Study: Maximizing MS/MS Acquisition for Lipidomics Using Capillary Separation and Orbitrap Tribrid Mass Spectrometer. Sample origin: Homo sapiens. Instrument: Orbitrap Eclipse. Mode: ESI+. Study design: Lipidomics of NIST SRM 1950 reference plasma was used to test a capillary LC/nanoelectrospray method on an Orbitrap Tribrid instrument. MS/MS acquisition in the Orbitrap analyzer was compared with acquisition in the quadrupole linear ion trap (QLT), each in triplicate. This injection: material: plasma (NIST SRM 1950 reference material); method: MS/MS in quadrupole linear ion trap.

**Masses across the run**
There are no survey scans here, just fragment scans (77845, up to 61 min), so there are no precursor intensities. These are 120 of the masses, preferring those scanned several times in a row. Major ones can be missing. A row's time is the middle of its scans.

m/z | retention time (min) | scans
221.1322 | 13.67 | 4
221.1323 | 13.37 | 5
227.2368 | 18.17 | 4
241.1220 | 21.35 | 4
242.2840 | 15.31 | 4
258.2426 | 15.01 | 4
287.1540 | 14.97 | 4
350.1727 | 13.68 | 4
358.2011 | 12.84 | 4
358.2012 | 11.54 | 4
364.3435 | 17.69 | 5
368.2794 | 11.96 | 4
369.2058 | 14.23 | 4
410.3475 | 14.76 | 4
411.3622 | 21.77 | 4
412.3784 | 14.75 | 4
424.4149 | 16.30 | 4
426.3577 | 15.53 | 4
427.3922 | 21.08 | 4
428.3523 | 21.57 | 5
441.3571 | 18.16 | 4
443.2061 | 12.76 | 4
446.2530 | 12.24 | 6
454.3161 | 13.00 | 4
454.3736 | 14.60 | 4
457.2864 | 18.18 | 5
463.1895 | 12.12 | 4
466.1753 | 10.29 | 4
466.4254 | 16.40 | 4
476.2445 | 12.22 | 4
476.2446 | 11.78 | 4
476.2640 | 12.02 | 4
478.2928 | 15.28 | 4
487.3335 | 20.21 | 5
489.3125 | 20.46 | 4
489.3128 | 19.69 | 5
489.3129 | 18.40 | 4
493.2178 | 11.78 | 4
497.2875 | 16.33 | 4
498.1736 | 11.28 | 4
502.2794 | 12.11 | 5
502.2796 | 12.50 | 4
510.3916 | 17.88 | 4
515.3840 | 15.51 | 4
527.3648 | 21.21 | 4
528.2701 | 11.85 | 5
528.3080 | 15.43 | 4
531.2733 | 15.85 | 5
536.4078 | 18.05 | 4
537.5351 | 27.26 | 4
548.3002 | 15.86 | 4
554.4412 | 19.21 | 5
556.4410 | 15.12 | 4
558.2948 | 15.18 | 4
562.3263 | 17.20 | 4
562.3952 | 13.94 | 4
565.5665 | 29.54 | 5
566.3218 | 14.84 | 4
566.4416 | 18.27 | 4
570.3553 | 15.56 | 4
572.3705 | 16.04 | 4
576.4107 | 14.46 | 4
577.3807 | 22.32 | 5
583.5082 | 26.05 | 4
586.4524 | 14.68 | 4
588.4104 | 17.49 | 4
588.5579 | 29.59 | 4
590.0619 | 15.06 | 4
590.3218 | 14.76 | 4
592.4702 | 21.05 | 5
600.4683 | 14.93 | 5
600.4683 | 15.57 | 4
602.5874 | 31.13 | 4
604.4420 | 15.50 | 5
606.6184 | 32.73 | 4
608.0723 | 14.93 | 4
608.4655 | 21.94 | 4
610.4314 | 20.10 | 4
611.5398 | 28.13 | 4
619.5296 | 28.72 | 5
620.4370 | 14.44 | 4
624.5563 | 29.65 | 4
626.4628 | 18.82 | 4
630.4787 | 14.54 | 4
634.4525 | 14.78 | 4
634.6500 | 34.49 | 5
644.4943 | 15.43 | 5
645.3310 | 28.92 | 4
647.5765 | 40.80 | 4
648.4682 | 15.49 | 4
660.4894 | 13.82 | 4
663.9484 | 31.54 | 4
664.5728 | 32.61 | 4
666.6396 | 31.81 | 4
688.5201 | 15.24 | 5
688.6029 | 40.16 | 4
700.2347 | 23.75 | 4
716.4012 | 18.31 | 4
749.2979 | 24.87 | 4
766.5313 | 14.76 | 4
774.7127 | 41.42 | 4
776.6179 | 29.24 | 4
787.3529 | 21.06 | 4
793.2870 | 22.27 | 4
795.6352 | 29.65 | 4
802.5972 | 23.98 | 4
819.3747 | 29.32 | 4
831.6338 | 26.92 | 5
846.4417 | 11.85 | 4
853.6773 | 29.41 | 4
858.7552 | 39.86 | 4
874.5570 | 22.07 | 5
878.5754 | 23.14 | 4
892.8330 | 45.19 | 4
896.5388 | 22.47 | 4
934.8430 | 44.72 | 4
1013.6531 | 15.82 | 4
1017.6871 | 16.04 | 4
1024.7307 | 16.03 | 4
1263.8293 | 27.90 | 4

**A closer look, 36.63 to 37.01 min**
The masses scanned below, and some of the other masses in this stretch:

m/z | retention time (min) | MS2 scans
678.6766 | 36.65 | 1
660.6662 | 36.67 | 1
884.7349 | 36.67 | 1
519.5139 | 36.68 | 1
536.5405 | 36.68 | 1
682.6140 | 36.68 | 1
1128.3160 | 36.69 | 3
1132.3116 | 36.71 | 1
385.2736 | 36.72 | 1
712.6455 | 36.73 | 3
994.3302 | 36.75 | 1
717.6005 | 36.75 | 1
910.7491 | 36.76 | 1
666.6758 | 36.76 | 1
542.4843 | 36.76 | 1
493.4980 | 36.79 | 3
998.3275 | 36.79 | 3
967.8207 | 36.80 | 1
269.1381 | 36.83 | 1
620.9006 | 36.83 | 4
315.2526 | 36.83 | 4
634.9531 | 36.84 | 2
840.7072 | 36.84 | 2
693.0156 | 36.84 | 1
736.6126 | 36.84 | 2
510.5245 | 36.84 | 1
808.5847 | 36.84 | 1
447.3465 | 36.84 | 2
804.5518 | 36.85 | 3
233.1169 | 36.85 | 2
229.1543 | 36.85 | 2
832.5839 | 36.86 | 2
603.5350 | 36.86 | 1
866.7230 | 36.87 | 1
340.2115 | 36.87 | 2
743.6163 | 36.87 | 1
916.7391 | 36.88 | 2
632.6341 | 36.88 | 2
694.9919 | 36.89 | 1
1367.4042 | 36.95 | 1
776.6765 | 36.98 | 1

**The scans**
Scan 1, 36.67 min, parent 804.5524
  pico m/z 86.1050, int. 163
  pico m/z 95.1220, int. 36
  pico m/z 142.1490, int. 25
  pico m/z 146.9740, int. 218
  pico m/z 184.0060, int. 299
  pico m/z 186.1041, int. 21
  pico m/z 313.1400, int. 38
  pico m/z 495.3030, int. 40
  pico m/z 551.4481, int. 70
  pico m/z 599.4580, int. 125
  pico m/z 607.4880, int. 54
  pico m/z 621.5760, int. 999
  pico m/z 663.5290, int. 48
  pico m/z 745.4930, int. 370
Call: Ion formula C44H80NNaO8P+; adduct and structure open. This scan alone may not settle the call.

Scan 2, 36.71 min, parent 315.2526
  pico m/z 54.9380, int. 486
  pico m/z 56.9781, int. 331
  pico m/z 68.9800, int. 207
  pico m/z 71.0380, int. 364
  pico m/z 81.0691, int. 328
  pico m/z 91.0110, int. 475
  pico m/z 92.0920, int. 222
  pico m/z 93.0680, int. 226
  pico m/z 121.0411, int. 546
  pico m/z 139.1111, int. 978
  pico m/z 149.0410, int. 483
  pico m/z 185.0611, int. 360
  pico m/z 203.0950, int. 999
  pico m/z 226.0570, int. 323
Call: Tentative composition C18H35O4+. Some main peaks are unassigned, so the spectrum may be mixed.

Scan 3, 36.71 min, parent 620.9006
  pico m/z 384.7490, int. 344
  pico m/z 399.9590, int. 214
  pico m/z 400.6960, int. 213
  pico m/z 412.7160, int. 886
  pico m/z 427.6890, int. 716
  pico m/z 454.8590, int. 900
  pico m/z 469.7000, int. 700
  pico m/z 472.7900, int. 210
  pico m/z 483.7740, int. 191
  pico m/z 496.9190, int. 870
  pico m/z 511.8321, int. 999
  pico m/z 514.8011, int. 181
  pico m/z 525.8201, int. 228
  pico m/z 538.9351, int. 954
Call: Likely inorganic or metal-containing ion. Estimated probability 0.65.

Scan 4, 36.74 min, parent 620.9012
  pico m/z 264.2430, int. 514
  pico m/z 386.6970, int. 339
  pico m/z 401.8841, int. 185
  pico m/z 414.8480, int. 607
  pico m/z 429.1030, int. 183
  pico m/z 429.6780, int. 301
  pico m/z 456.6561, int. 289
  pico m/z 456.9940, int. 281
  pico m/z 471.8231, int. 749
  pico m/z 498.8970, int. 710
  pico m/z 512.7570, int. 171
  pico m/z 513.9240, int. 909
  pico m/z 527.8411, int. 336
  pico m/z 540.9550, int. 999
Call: Likely inorganic or metal-containing ion. Estimated probability 0.65.

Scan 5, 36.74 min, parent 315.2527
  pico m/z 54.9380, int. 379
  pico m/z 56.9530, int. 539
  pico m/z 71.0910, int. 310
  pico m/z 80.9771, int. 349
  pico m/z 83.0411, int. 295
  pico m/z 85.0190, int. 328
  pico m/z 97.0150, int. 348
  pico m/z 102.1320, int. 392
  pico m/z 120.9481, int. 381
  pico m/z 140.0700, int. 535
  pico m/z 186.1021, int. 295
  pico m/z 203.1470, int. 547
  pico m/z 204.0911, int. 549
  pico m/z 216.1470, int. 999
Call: Ion formula C18H35O4+; adduct and structure open. This scan alone may not settle the call. Some main peaks are unassigned, so the spectrum may be mixed.

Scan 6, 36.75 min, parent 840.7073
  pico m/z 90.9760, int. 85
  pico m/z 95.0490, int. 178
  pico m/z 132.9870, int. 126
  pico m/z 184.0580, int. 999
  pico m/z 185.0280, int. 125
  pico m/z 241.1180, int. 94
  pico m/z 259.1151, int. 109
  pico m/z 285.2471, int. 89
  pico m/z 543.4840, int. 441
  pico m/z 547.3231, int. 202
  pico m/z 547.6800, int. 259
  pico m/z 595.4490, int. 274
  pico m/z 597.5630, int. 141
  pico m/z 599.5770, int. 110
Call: Tentative composition C53H94NO6+. Some main peaks are unassigned, so the spectrum may be mixed.

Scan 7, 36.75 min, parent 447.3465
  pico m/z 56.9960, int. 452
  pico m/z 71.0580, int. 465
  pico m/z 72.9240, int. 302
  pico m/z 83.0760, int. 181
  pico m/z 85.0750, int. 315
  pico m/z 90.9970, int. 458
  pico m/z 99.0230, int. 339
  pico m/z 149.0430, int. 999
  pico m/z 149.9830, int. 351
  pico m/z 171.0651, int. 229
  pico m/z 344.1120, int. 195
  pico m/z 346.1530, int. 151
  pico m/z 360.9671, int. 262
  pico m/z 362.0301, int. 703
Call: Tentative composition C28H47O4+. Some main peaks are unassigned, so the spectrum may be mixed.

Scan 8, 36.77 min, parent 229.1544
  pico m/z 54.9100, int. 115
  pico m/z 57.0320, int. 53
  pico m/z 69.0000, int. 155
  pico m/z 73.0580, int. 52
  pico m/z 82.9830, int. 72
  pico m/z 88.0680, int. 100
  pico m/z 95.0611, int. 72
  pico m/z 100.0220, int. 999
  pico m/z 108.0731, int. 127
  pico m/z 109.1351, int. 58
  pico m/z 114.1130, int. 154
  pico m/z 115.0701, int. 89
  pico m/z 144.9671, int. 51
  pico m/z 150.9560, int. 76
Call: Tentative composition C11H21N2O3+. This scan alone may not settle the call. Some main peaks are unassigned, so the spectrum may be mixed.

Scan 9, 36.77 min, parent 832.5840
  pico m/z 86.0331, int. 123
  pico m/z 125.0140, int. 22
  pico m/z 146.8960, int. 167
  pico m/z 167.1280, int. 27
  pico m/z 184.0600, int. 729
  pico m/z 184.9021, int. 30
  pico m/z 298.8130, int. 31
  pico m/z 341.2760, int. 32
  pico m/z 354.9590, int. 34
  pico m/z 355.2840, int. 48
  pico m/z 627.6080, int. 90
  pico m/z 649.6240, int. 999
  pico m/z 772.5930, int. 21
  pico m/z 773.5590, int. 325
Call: A weak lead: PC 40:7, C48H82NO8P, [M+H]+. Estimated probability 0.52.

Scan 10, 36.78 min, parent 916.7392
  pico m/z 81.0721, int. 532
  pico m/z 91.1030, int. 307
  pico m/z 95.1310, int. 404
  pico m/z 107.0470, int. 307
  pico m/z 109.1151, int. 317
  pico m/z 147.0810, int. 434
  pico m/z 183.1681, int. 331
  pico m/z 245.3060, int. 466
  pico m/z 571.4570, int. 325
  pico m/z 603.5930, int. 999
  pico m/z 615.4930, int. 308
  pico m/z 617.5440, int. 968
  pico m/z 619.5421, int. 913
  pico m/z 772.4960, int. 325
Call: Tentative composition C59H98NO6+. Some main peaks are unassigned, so the spectrum may be mixed.

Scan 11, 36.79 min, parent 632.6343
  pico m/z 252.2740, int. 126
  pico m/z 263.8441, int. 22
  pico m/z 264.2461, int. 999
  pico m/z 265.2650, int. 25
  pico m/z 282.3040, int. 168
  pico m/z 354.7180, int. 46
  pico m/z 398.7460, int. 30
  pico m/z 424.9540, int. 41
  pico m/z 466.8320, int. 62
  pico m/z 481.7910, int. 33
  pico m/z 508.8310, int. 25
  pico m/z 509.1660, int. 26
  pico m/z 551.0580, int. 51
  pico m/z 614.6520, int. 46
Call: Tentative composition C42H82NO2+.

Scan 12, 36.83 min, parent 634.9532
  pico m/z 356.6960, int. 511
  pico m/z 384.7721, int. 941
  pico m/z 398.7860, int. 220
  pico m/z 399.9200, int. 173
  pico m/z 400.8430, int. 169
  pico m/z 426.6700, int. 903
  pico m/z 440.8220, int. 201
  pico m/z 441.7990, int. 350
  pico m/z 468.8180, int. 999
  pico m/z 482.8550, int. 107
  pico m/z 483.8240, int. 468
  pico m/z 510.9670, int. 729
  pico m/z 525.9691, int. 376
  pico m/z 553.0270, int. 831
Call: Likely inorganic or metal-containing ion. Estimated probability 0.65.

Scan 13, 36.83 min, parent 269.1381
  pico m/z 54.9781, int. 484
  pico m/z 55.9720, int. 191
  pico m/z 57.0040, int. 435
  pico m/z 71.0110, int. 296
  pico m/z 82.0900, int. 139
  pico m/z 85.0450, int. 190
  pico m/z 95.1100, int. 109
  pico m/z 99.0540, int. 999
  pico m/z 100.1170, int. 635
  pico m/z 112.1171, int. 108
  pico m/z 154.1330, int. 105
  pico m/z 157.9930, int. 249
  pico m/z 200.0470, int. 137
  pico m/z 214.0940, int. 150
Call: Not annotated.

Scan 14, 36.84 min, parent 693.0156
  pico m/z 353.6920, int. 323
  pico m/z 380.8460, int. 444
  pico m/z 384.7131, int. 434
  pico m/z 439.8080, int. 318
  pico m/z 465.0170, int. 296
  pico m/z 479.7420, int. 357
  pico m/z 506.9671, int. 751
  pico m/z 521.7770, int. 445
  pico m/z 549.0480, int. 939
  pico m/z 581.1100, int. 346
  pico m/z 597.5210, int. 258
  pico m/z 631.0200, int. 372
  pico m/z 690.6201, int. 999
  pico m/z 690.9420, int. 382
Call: Likely inorganic or metal-containing ion. Estimated probability 0.65.

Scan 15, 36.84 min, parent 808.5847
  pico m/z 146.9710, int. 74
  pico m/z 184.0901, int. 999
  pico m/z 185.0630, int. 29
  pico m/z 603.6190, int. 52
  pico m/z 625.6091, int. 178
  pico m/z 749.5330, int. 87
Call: Tentative composition C46H83NO8P+.

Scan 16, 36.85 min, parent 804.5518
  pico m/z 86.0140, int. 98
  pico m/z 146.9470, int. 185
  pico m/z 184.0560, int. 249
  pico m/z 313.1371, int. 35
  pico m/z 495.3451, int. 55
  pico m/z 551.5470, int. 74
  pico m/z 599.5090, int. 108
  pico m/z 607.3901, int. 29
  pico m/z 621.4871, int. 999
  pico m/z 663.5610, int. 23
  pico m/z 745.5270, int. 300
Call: Likely formula C44H80NO8P ([M+Na]+, ion C44H80NNaO8P+). Estimated probability 0.71. Likely class: Glycerophospholipids.

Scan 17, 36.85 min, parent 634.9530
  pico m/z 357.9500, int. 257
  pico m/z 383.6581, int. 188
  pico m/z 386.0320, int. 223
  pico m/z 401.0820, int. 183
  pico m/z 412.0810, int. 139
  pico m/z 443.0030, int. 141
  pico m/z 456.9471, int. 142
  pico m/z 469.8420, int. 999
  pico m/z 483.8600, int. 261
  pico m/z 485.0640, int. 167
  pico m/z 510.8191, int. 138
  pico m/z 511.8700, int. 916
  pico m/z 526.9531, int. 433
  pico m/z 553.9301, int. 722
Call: Likely inorganic or metal-containing ion. Estimated probability 0.65.

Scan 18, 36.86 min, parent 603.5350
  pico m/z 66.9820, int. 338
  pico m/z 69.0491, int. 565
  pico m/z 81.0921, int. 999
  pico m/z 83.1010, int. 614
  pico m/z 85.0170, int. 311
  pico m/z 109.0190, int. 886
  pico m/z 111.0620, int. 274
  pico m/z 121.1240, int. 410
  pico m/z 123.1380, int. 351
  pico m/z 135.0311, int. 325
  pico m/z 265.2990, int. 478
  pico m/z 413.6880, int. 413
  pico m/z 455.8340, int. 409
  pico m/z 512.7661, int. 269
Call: Tentative composition C39H71O4+. This scan alone may not settle the call.

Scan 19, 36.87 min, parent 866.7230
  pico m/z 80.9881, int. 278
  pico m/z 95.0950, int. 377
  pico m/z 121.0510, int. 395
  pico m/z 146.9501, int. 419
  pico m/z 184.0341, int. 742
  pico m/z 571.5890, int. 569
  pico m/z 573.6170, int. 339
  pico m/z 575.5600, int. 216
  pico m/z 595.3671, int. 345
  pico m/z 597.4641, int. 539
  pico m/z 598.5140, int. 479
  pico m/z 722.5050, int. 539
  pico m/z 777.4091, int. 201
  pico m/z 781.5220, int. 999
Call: Tentative composition C55H96NO6+. Some main peaks are unassigned, so the spectrum may be mixed.

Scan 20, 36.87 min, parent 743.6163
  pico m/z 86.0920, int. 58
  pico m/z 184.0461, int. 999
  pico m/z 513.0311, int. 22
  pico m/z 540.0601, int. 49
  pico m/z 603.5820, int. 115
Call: Tentative composition C45H84NaO6+. This ion alone may not settle the call. Some main peaks are unassigned, so the spectrum may be mixed.

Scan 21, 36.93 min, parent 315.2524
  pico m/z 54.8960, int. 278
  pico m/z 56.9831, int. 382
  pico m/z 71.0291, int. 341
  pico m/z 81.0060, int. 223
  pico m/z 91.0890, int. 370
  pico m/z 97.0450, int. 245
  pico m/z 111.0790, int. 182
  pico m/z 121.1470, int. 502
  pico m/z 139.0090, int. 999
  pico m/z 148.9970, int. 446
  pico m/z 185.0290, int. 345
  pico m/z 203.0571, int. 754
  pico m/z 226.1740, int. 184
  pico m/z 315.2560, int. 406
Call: No confident match or formula.

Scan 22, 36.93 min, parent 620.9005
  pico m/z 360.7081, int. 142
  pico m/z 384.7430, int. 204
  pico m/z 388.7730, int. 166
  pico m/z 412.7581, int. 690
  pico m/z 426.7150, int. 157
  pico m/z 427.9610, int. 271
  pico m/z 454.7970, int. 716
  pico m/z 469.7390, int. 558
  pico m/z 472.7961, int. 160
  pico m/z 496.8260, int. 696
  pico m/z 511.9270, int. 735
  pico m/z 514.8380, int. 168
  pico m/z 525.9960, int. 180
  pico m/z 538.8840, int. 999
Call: Likely inorganic or metal-containing ion. Estimated probability 0.65.

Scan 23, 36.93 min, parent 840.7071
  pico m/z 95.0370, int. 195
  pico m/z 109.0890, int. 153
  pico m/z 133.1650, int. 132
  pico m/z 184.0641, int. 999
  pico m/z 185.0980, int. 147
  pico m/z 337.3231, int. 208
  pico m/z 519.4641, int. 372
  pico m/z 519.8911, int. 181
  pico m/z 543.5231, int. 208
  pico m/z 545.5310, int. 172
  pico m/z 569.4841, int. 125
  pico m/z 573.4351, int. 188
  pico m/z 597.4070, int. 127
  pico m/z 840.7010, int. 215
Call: Tentative composition C53H94NO6+. This scan alone may not settle the call. Some main peaks are unassigned, so the spectrum may be mixed.

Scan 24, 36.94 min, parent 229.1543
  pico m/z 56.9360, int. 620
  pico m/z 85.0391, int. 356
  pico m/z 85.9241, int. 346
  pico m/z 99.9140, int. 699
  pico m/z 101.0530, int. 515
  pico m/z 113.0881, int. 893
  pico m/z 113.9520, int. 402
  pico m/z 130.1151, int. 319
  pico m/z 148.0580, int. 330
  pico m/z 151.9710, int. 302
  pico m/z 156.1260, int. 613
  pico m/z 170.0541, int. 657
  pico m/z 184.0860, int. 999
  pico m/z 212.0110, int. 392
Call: Tentative composition C11H21N2O3+. This scan alone may not settle the call. Some main peaks are unassigned, so the spectrum may be mixed.

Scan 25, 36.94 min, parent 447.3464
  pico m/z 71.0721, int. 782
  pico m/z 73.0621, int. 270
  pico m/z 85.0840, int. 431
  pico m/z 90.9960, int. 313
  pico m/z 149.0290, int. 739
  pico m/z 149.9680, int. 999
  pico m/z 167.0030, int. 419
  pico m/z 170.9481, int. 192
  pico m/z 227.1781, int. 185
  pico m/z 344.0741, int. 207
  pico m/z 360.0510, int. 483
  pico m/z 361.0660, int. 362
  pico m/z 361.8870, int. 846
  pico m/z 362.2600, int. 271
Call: Tentative composition C28H47O4+. This scan alone may not settle the call. Some main peaks are unassigned, so the spectrum may be mixed.

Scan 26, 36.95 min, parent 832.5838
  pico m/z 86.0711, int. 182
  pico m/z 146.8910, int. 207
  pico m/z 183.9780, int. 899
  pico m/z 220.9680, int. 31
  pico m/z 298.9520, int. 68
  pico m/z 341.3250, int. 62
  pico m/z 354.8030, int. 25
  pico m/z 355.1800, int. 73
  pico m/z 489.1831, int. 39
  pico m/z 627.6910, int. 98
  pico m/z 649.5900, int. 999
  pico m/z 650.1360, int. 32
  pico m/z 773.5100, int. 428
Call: Likely formula C46H84NO8P ([M+Na]+, ion C46H84NNaO8P+). Estimated probability 0.90. Likely class: Glycerophospholipids. This scan alone may not settle the call.

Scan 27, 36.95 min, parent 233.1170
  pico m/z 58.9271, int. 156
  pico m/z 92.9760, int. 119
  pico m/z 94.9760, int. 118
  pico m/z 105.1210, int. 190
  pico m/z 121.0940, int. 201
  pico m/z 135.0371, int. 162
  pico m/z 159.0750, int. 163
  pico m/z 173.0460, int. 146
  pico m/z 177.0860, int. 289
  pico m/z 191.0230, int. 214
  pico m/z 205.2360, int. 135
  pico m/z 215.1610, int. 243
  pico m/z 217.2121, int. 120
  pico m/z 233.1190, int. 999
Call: Not annotated.

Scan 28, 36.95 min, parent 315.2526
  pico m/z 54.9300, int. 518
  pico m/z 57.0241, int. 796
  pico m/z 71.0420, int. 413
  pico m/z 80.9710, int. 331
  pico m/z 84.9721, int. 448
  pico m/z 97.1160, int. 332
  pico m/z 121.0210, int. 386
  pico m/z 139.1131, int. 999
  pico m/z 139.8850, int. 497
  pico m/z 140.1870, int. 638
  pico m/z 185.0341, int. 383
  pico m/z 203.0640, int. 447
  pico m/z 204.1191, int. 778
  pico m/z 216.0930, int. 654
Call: Tentative composition C18H35O4+. Some main peaks are unassigned, so the spectrum may be mixed.

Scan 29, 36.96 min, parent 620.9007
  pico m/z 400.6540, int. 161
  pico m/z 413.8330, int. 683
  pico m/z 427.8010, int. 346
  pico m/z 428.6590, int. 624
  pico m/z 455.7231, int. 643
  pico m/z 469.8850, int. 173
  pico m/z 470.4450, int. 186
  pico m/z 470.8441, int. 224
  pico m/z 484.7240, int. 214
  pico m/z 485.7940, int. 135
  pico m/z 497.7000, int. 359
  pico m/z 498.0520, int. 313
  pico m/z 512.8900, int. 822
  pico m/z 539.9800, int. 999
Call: Likely inorganic or metal-containing ion. Estimated probability 0.65.

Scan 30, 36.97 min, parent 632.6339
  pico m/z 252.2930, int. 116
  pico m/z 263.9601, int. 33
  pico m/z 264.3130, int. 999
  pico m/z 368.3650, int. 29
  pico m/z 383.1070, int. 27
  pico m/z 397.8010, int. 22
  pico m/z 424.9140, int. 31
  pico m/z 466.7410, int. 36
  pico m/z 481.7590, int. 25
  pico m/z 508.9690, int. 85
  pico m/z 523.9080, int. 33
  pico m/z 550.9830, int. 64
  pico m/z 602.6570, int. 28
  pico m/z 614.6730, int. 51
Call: Ion formula C42H82NO2+; adduct and structure open. This scan alone may not settle the call. Some main peaks are unassigned, so the spectrum may be mixed.

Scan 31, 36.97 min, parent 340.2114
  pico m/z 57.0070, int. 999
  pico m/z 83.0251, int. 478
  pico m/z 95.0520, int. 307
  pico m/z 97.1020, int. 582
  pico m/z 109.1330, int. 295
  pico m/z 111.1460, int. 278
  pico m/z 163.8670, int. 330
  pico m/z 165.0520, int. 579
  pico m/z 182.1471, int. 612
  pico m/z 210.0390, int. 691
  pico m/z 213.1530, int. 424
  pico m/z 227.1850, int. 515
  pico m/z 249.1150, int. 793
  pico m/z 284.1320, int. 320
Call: No confident match or formula.

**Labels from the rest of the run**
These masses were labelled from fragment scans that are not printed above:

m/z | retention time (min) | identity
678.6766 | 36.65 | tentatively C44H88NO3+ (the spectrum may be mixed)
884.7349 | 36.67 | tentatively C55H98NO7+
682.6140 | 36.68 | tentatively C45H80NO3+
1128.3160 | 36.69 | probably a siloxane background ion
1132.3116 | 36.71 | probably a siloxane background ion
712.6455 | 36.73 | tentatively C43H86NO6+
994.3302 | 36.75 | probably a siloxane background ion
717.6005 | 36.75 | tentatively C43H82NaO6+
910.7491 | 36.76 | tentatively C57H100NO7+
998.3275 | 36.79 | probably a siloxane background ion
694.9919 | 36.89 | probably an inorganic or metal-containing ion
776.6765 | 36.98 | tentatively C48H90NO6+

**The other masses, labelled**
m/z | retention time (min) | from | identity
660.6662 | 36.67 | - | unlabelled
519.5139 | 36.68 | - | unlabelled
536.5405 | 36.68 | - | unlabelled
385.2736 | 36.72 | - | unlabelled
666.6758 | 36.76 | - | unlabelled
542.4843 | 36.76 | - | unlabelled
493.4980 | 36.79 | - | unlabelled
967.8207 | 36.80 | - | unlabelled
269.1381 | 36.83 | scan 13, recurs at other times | unlabelled (perhaps background, or a peak's tail)
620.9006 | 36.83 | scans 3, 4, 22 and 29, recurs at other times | probably an inorganic or metal-containing ion (perhaps background, or a peak's tail)
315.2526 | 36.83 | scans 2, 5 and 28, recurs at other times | tentatively C18H35O4+ (the spectrum may be mixed) (perhaps background, or a peak's tail)
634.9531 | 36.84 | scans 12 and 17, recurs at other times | probably an inorganic or metal-containing ion (perhaps background, or a peak's tail)
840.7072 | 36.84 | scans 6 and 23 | tentatively C53H94NO6+ (the spectrum may be mixed)
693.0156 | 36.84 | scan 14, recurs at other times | probably an inorganic or metal-containing ion (perhaps background, or a peak's tail)
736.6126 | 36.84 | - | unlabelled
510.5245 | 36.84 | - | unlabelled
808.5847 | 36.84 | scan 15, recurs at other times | tentatively C46H83NO8P+ (perhaps background, or a peak's tail)
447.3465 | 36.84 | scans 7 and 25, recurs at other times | tentatively C28H47O4+ (the spectrum may be mixed) (perhaps background, or a peak's tail)
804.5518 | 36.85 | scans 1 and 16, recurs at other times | probably C44H80NO8P [M+Na]+ (perhaps background, or a peak's tail)
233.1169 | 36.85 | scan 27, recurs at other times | unlabelled (perhaps background, or a peak's tail)
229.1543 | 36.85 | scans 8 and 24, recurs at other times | tentatively C11H21N2O3+ (the spectrum may be mixed) (perhaps background, or a peak's tail)
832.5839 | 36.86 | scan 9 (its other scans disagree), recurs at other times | tentatively PC 40:7, C48H82NO8P [M+H]+ (perhaps background, or a peak's tail)
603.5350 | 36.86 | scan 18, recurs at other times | tentatively C39H71O4+ (perhaps background, or a peak's tail)
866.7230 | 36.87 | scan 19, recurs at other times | tentatively C55H96NO6+ (the spectrum may be mixed) (perhaps background, or a peak's tail)
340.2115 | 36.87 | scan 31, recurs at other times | unlabelled (perhaps background, or a peak's tail)
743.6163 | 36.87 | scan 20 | tentatively C45H84NaO6+ (the spectrum may be mixed)
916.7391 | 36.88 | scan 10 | tentatively C59H98NO6+ (the spectrum may be mixed)
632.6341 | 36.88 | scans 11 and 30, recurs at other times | tentatively C42H82NO2+ (perhaps background, or a peak's tail)
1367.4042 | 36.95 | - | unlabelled